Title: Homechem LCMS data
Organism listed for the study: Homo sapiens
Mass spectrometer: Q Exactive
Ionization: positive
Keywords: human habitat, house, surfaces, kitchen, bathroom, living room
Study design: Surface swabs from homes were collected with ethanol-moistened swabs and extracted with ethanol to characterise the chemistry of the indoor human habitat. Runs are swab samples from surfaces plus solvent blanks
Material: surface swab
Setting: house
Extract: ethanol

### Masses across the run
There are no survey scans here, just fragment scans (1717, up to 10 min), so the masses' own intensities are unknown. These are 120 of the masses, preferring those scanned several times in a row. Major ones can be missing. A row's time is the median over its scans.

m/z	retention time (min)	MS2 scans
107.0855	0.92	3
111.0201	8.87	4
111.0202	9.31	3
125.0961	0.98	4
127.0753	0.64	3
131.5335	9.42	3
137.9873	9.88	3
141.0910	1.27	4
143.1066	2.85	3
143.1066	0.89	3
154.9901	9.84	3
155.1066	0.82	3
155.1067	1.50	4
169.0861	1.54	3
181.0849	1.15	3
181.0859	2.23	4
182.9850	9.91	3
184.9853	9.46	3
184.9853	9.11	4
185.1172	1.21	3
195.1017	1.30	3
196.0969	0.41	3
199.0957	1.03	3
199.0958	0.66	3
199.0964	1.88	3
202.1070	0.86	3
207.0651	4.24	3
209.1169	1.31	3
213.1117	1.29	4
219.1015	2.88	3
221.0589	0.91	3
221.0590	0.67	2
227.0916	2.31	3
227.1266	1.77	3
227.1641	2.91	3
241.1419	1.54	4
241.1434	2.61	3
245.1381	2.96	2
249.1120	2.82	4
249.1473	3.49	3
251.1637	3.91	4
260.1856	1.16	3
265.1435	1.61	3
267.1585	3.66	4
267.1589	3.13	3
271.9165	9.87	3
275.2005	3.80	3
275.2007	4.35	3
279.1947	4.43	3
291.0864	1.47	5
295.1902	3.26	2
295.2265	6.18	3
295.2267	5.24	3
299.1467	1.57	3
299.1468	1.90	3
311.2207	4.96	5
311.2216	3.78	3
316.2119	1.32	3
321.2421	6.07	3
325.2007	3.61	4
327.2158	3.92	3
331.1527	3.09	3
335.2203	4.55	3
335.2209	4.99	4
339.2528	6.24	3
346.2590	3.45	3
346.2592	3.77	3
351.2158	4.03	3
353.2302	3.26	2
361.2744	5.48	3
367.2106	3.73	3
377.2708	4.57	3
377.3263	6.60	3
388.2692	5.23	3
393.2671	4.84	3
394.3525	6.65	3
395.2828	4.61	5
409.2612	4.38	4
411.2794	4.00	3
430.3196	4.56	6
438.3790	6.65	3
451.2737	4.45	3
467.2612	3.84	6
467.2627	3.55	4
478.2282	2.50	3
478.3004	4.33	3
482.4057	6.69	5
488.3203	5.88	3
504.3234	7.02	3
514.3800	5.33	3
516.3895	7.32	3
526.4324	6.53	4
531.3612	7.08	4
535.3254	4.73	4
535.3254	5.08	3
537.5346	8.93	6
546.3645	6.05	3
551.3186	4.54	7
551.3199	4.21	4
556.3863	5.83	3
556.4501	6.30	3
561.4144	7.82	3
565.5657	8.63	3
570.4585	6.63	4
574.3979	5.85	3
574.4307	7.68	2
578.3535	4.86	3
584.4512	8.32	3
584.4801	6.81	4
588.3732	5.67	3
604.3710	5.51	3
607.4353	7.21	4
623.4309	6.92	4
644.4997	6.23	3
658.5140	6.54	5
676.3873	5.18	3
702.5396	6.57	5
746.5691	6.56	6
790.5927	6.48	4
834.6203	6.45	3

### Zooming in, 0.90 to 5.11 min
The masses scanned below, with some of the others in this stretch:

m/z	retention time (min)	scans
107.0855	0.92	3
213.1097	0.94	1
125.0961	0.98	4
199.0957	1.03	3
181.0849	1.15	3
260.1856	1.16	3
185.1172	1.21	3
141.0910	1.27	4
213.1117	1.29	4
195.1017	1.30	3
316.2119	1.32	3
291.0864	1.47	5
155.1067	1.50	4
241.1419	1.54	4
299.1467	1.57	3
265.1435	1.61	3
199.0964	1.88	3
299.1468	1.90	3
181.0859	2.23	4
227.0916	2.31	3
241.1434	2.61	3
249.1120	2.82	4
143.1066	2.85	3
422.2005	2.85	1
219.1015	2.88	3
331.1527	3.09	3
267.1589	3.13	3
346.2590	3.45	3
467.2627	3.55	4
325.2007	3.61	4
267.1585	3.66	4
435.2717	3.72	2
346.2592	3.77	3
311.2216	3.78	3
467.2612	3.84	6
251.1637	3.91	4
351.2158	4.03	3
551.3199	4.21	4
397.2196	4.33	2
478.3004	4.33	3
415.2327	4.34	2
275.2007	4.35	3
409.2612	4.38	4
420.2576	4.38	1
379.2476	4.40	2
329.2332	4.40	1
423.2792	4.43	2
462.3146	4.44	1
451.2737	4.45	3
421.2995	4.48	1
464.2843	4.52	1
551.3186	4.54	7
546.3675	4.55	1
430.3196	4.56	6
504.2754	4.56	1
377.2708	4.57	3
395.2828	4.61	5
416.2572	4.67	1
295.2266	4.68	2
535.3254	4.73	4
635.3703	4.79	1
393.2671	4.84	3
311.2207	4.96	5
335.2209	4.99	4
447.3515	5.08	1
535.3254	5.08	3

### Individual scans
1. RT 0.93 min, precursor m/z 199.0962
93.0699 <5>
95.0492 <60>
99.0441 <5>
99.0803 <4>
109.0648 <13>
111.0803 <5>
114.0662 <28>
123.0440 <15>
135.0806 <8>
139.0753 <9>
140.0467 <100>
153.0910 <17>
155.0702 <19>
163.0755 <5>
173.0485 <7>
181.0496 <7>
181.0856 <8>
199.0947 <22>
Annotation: C10H15O4+; most likely C10H14O4 as [M+H]+. No structure assigned. A better scan would help confirm this. Confidence 0.78.
Peak assignments: 199.0947: C10H15O4+ (precursor); 181.0856: C10H13O3+ (H2O lost); 163.0755: C10H11O2+ (2 H2O lost); 155.0702: C8H11O3+ (C2H4O lost); 153.0910: C9H13O2+ (CH2O2 lost); 140.0467: C7H8O3+•; 139.0753: C8H11O2+ (C2H4O2 lost); 123.0440: C7H7O2+ (C3H8O2 lost); 111.0803: C7H11O+ (C3H4O3 lost); 109.0648: C7H9O+ (C3H6O3 lost); 99.0803: C6H11O+ (C4H4O3 lost); 99.0441: C5H7O2+ (C5H8O2 lost); 95.0492: C6H7O+ (C4H8O3 lost); 93.0699: C7H9+ (C3H6O4 lost)

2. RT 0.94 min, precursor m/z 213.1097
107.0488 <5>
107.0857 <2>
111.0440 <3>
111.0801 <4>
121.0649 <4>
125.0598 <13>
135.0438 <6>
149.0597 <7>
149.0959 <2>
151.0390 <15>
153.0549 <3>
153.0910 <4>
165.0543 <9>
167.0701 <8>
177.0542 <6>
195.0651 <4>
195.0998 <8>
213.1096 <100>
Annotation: Ion formula probably C9H18NaO4+. A better scan would help confirm this.

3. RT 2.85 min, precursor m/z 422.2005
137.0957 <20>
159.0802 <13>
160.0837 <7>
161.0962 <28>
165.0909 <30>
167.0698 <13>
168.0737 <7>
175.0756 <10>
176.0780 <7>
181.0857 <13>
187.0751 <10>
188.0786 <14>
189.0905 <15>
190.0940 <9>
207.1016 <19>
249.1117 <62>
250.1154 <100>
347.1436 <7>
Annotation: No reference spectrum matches. No confident formula.

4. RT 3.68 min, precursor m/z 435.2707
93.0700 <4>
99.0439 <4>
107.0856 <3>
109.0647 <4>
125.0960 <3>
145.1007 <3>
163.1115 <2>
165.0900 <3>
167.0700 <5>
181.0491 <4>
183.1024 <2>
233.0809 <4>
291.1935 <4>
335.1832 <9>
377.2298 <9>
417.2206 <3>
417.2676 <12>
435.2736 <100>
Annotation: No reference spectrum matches. No confident formula. Low-mass fragments fit 109.0647 C7H9O+, 107.0856 C8H11+, 99.0439 C5H7O2+, 93.0700 C7H9+.

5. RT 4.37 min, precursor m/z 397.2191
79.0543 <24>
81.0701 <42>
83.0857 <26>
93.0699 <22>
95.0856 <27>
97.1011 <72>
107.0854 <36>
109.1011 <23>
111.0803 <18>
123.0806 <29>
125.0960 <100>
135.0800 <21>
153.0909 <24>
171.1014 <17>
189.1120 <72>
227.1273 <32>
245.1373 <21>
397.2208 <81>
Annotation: Ion formula probably C19H34NaO7+. Another ion of the same compound would help confirm this. Confidence 0.71.
Peak assignments: 397.2208: C19H34NaO7+ (precursor); 245.1373: C12H21O5+ (C7H13NaO2 lost); 227.1273: C12H19O4+ (C7H15NaO3 lost); 189.1120: C9H17O4+; 171.1014: C9H15O3+; 153.0909: C9H13O2+; 111.0803: C7H11O+; 109.1011: C8H13+; 107.0854: C8H11+; 97.1011: C7H13+; 95.0856: C7H11+; 93.0699: C7H9+; 83.0857: C6H11+; 81.0701: C6H9+; 79.0543: C6H7+

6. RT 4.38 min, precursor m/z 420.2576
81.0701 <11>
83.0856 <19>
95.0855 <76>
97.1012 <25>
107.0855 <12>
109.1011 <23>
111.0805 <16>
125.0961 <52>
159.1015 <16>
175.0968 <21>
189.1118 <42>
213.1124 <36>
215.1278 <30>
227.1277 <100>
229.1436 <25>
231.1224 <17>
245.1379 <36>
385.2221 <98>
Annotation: Ion formula probably C20H38NO8+.
Peak assignments: 385.2221: C20H33O7+ (H2O + NH3 lost); 245.1379: C12H21O5+ (C8H17NO3 lost); 231.1224: C11H19O5+ (C9H19NO3 lost); 229.1436: C12H21O4+ (C8H17NO4 lost); 227.1277: C12H19O4+ (C8H19NO4 lost); 215.1278: C11H19O4+; 213.1124: C11H17O4+; 189.1118: C9H17O4+; 175.0968: C8H15O4+; 159.1015: C8H15O3+; 111.0805: C7H11O+; 109.1011: C8H13+; 107.0855: C8H11+; 97.1012: C7H13+; 95.0855: C7H11+; 83.0856: C6H11+; 81.0701: C6H9+

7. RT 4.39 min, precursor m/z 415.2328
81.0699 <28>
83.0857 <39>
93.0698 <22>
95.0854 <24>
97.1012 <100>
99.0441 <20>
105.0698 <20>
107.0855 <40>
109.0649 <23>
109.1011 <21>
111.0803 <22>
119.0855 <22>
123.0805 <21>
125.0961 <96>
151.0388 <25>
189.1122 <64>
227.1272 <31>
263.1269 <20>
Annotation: C21H35O8+; most likely C21H34O8 as [M+H]+. No structure assigned. Confidence 0.76.
Peak assignments: 227.1272: C12H19O4+ (C9H16O4 lost); 189.1122: C9H17O4+; 151.0388: C8H7O3+; 119.0855: C9H11+; 111.0803: C7H11O+; 109.1011: C8H13+; 109.0649: C7H9O+; 107.0855: C8H11+; 105.0698: C8H9+; 99.0441: C5H7O2+; 97.1012: C7H13+; 95.0854: C7H11+; 93.0698: C7H9+; 83.0857: C6H11+; 81.0699: C6H9+

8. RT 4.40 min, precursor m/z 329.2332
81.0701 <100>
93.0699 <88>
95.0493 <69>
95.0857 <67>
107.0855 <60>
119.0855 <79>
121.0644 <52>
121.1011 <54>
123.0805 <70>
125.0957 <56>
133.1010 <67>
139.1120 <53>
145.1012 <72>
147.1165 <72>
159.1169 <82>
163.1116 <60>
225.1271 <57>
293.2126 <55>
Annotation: C18H33O5+; most likely C18H32O5 as [M+H]+. No structure assigned. Confidence 0.78.
Peak assignments: 163.1116: C11H15O+; 159.1169: C12H15+; 147.1165: C11H15+; 139.1120: C9H15O+ (C9H18O4 lost); 121.0644: C8H9O+; 119.0855: C9H11+; 107.0855: C8H11+; 95.0857: C7H11+; 95.0493: C6H7O+; 93.0699: C7H9+; 81.0701: C6H9+

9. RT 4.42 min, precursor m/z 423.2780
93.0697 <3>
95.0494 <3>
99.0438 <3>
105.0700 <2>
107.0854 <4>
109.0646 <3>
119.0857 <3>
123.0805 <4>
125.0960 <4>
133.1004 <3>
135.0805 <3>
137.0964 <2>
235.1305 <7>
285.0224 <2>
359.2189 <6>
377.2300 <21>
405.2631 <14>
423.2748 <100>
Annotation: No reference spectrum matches. No confident formula. Low-mass fragments fit 137.0964 C9H13O+, 119.0857 C9H11+, 109.0646 C7H9O+, 107.0854 C8H11+, 105.0700 C8H9+, 95.0494 C6H7O+, 93.0697 C7H9+.

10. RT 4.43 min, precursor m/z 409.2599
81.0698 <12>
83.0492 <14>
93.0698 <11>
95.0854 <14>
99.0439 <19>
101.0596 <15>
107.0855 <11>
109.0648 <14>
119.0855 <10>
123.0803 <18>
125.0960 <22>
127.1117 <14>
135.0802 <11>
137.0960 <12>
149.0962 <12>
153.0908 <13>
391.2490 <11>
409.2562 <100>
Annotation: Ion formula probably C23H37O6+. May be an in-source fragment. Confidence 0.59.
Peak assignments: 409.2562: C23H37O6+ (precursor); 391.2490: C23H35O5+ (H2O lost); 153.0908: C9H13O2+; 149.0962: C10H13O+; 137.0960: C9H13O+; 127.1117: C8H15O+; 119.0855: C9H11+; 109.0648: C7H9O+; 107.0855: C8H11+; 101.0596: C5H9O2+; 99.0439: C5H7O2+; 95.0854: C7H11+; 93.0698: C7H9+; 83.0492: C5H7O+; 81.0698: C6H9+

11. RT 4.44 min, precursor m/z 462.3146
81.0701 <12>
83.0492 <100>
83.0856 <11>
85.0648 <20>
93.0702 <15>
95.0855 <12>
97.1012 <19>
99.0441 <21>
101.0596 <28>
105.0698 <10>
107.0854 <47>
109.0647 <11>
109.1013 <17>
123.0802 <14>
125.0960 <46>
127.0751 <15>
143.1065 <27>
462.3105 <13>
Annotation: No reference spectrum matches. No confident formula. Low-mass fragments fit 143.1065 C8H15O2+, 109.1013 C8H13+, 109.0647 C7H9O+, 107.0854 C8H11+, 105.0698 C8H9+, 101.0596 C5H9O2+, 99.0441 C5H7O2+, 97.1012 C7H13+, 95.0855 C7H11+, 93.0702 C7H9+, 85.0648 C5H9O+, 83.0856 C6H11+, 83.0492 C5H7O+, 81.0701 C6H9+.

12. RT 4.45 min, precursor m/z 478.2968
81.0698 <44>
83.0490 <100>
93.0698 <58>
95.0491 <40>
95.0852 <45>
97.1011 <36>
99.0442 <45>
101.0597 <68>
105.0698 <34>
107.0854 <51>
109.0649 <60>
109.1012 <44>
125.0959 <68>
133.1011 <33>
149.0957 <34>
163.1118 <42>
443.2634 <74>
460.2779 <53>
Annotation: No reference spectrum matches. No confident formula. Low-mass fragments fit 163.1118 C11H15O+, 109.1012 C8H13+, 109.0649 C7H9O+, 107.0854 C8H11+, 105.0698 C8H9+, 101.0597 C5H9O2+, 99.0442 C5H7O2+, 97.1011 C7H13+, 95.0852 C7H11+, 95.0491 C6H7O+, 93.0698 C7H9+, 83.0490 C5H7O+, 81.0698 C6H9+.

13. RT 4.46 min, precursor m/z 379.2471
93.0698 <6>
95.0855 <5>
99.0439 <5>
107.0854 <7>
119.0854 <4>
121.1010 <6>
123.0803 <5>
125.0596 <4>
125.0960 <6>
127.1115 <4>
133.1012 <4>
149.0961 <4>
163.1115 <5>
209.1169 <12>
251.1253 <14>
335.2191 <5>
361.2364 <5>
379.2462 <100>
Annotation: C22H35O5+; most likely C22H34O5 as [M+H]+. No structure assigned. Confidence 0.81.
Peak assignments: 379.2462: C22H35O5+ (precursor); 361.2364: C22H33O4+ (H2O lost); 209.1169: C12H17O3+ (C10H18O2 lost); 163.1115: C11H15O+; 149.0961: C10H13O+; 127.1115: C8H15O+; 125.0596: C7H9O2+; 119.0854: C9H11+; 107.0854: C8H11+; 99.0439: C5H7O2+; 95.0855: C7H11+; 93.0698: C7H9+

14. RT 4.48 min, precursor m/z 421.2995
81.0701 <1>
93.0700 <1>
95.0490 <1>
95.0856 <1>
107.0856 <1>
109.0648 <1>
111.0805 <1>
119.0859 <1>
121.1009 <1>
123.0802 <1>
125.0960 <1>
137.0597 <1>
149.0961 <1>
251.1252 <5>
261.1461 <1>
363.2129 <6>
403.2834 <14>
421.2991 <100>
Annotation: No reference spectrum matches. No confident formula. Low-mass fragments fit 149.0961 C10H13O+, 119.0859 C9H11+, 111.0805 C7H11O+, 109.0648 C7H9O+, 107.0856 C8H11+, 95.0856 C7H11+, 95.0490 C6H7O+, 93.0700 C7H9+, 81.0701 C6H9+.

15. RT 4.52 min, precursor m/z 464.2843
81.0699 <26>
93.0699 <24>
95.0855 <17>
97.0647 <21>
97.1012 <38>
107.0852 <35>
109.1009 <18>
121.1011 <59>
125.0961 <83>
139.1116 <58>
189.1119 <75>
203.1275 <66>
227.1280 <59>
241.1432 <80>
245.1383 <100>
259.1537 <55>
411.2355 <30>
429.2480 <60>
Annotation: Ion formula probably C22H42NO9+.
Peak assignments: 429.2480: C22H37O8+ (H2O + NH3 lost); 259.1537: C13H23O5+; 245.1383: C12H21O5+; 241.1432: C13H21O4+; 227.1280: C12H19O4+; 203.1275: C10H19O4+; 189.1119: C9H17O4+; 139.1116: C9H15O+; 109.1009: C8H13+; 107.0852: C8H11+; 97.1012: C7H13+; 97.0647: C6H9O+; 95.0855: C7H11+; 93.0699: C7H9+; 81.0699: C6H9+

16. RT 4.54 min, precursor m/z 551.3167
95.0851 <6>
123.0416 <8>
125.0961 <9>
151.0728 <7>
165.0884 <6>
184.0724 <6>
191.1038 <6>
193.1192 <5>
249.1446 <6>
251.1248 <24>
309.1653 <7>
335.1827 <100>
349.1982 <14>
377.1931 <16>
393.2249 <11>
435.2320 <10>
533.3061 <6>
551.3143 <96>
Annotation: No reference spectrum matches. No confident formula. Low-mass fragments fit 95.0851 C7H11+.

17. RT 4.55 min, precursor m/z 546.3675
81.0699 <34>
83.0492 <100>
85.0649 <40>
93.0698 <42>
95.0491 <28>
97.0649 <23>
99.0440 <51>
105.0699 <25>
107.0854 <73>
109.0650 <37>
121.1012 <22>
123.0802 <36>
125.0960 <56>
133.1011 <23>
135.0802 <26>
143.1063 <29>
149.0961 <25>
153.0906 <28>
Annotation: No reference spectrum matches. No confident formula. Low-mass fragments fit 149.0961 C10H13O+, 109.0650 C7H9O+, 107.0854 C8H11+, 105.0699 C8H9+, 99.0440 C5H7O2+, 97.0649 C6H9O+, 95.0491 C6H7O+, 93.0698 C7H9+, 85.0649 C5H9O+, 83.0492 C5H7O+, 81.0699 C6H9+.

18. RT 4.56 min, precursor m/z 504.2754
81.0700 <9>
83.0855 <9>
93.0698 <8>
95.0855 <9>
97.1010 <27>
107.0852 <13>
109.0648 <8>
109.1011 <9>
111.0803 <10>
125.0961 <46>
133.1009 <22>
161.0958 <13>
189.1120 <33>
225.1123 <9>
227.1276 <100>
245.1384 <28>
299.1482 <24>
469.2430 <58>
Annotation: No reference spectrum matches. No confident formula. Low-mass fragments fit 111.0803 C7H11O+, 109.1011 C8H13+, 109.0648 C7H9O+, 107.0852 C8H11+, 97.1010 C7H13+, 95.0855 C7H11+, 93.0698 C7H9+, 83.0855 C6H11+, 81.0700 C6H9+.

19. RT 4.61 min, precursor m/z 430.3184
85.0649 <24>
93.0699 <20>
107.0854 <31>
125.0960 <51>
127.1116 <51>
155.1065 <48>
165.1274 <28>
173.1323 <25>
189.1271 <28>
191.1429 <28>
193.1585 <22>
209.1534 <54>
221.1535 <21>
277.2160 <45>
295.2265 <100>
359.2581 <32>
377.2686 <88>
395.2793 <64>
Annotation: Ion formula probably C23H44NO6+. A better scan would help confirm this. Confidence 0.57.
Peak assignments: 395.2793: C23H39O5+ (H2O + NH3 lost); 377.2686: C23H37O4+ (2 H2O + NH3 lost); 359.2581: C23H35O3+; 295.2265: C18H31O3+ (C5H13NO3 lost); 221.1535: C14H21O2+; 209.1534: C13H21O2+; 193.1585: C13H21O+; 191.1429: C13H19O+; 189.1271: C13H17O+; 173.1323: C13H17+; 165.1274: C11H17O+; 155.1065: C9H15O2+; 127.1116: C8H15O+; 107.0854: C8H11+; 93.0699: C7H9+; 85.0649: C5H9O+

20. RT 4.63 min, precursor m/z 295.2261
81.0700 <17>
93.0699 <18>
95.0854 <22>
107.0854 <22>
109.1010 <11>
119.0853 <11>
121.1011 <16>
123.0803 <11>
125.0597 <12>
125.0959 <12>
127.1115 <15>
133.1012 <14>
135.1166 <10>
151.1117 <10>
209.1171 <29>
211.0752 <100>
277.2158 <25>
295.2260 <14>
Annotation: C18H31O3+; most likely C18H30O3 as [M+H]+. No structure assigned. Confidence 0.95.
Peak assignments: 295.2260: C18H31O3+ (precursor); 277.2158: C18H29O2+ (H2O lost); 209.1171: C12H17O3+ (C6H14 lost); 151.1117: C10H15O+ (C8H16O2 lost); 135.1166: C10H15+ (C8H16O3 lost); 127.1115: C8H15O+ (C10H16O2 lost); 125.0597: C7H9O2+ (C11H22O lost); 119.0853: C9H11+ (C9H20O3 lost); 109.1010: C8H13+ (C10H18O3 lost); 107.0854: C8H11+ (C10H20O3 lost); 95.0854: C7H11+; 93.0699: C7H9+; 81.0700: C6H9+

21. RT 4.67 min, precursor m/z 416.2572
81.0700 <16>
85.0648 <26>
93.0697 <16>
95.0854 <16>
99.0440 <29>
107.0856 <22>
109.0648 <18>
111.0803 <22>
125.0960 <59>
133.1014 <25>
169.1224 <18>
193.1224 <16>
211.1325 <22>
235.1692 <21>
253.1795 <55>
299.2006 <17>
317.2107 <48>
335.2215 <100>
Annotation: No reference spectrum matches. No confident formula. Low-mass fragments fit 169.1224 C10H17O2+, 111.0803 C7H11O+, 109.0648 C7H9O+, 107.0856 C8H11+, 99.0440 C5H7O2+, 95.0854 C7H11+, 93.0697 C7H9+, 85.0648 C5H9O+, 81.0700 C6H9+.

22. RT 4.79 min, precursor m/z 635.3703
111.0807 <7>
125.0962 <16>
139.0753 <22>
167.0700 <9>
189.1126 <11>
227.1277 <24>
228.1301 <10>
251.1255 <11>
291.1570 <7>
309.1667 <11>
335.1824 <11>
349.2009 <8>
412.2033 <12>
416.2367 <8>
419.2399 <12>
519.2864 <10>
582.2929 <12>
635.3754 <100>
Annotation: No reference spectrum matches. No confident formula. Low-mass fragments fit 111.0807 C7H11O+.

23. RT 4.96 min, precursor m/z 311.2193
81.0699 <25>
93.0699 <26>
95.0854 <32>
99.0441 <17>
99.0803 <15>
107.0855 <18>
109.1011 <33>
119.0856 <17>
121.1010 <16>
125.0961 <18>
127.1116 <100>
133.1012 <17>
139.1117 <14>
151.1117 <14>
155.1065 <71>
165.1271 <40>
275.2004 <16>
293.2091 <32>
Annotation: Ion formula probably C16H32NaO4+. This spectrum alone may not be enough to confirm it. Confidence 0.56.
Peak assignments: 293.2091: C16H30NaO3+ (H2O lost); 165.1271: C11H17O+; 155.1065: C9H15O2+; 151.1117: C10H15O+; 139.1117: C9H15O+; 127.1116: C8H15O+ (C8H17NaO3 lost); 119.0856: C9H11+; 109.1011: C8H13+; 107.0855: C8H11+; 99.0803: C6H11O+; 99.0441: C5H7O2+; 95.0854: C7H11+; 93.0699: C7H9+; 81.0699: C6H9+

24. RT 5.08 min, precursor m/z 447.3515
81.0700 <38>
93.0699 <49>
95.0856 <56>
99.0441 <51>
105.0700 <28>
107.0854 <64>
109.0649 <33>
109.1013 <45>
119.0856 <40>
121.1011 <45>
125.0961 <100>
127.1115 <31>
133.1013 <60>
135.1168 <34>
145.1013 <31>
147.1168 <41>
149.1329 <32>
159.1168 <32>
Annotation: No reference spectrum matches. Ranked ion formulas (unconfirmed): C25H51O4S+ 0.10. Low-mass fragments fit 159.1168 C12H15+, 149.1329 C11H17+, 147.1168 C11H15+, 135.1168 C10H15+, 127.1115 C8H15O+, 119.0856 C9H11+, 109.1013 C8H13+, 109.0649 C7H9O+, 107.0854 C8H11+, 105.0700 C8H9+, 99.0441 C5H7O2+, 95.0856 C7H11+, 93.0699 C7H9+, 81.0700 C6H9+.

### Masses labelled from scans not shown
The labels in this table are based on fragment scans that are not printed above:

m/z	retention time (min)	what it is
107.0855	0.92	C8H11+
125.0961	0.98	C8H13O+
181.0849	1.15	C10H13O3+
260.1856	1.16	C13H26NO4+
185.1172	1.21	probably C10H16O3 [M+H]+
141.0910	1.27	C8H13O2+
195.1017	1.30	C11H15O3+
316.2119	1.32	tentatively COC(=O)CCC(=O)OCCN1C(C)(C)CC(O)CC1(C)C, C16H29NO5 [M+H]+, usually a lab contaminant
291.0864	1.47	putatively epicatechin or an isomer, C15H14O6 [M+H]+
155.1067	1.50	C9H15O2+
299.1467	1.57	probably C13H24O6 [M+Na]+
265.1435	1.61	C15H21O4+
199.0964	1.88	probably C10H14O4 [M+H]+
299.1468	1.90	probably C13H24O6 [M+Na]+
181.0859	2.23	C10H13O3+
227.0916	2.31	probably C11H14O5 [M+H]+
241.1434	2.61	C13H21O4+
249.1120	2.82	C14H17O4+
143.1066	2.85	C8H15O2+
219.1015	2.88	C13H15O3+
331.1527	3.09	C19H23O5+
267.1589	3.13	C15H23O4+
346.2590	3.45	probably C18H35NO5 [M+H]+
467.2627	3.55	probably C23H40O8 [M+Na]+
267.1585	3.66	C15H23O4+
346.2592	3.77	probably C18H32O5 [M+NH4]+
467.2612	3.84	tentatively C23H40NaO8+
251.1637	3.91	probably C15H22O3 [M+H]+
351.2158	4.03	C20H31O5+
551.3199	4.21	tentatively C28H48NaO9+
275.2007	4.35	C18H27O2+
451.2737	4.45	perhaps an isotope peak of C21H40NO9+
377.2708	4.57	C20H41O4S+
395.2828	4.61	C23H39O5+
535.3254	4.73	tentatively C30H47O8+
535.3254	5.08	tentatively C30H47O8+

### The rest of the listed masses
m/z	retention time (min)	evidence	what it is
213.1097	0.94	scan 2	tentatively C9H18NaO4+
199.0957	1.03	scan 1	probably C10H14O4 [M+H]+
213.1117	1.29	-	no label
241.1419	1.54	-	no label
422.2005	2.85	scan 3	no label
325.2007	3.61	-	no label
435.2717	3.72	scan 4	no label
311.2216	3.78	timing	probably [M+H-H2O]+ of the molecule that gives 346.2592 (C18H32O5)
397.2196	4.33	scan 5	tentatively C19H34NaO7+
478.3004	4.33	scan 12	no label
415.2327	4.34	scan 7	probably C21H34O8 [M+H]+
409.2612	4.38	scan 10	tentatively C23H37O6+
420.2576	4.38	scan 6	tentatively C20H38NO8+
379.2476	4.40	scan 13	probably C22H34O5 [M+H]+
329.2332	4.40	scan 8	probably C18H32O5 [M+H]+
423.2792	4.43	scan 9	no label
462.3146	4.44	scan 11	no label
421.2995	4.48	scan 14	no label
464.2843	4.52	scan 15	tentatively C22H42NO9+
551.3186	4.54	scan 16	no label
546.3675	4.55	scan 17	no label
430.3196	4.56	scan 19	tentatively C23H44NO6+
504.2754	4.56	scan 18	no label
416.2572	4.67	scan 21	no label
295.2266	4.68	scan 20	probably C18H30O3 [M+H]+
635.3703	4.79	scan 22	no label
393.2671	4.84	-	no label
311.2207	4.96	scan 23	tentatively C16H32NaO4+
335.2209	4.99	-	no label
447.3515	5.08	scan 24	no label

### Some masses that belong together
- At 3.77 min, 2 masses probably come from one molecule, C18H32O5: 346.2592 [M+NH4]+ and 311.2216 [M+H-H2O]+.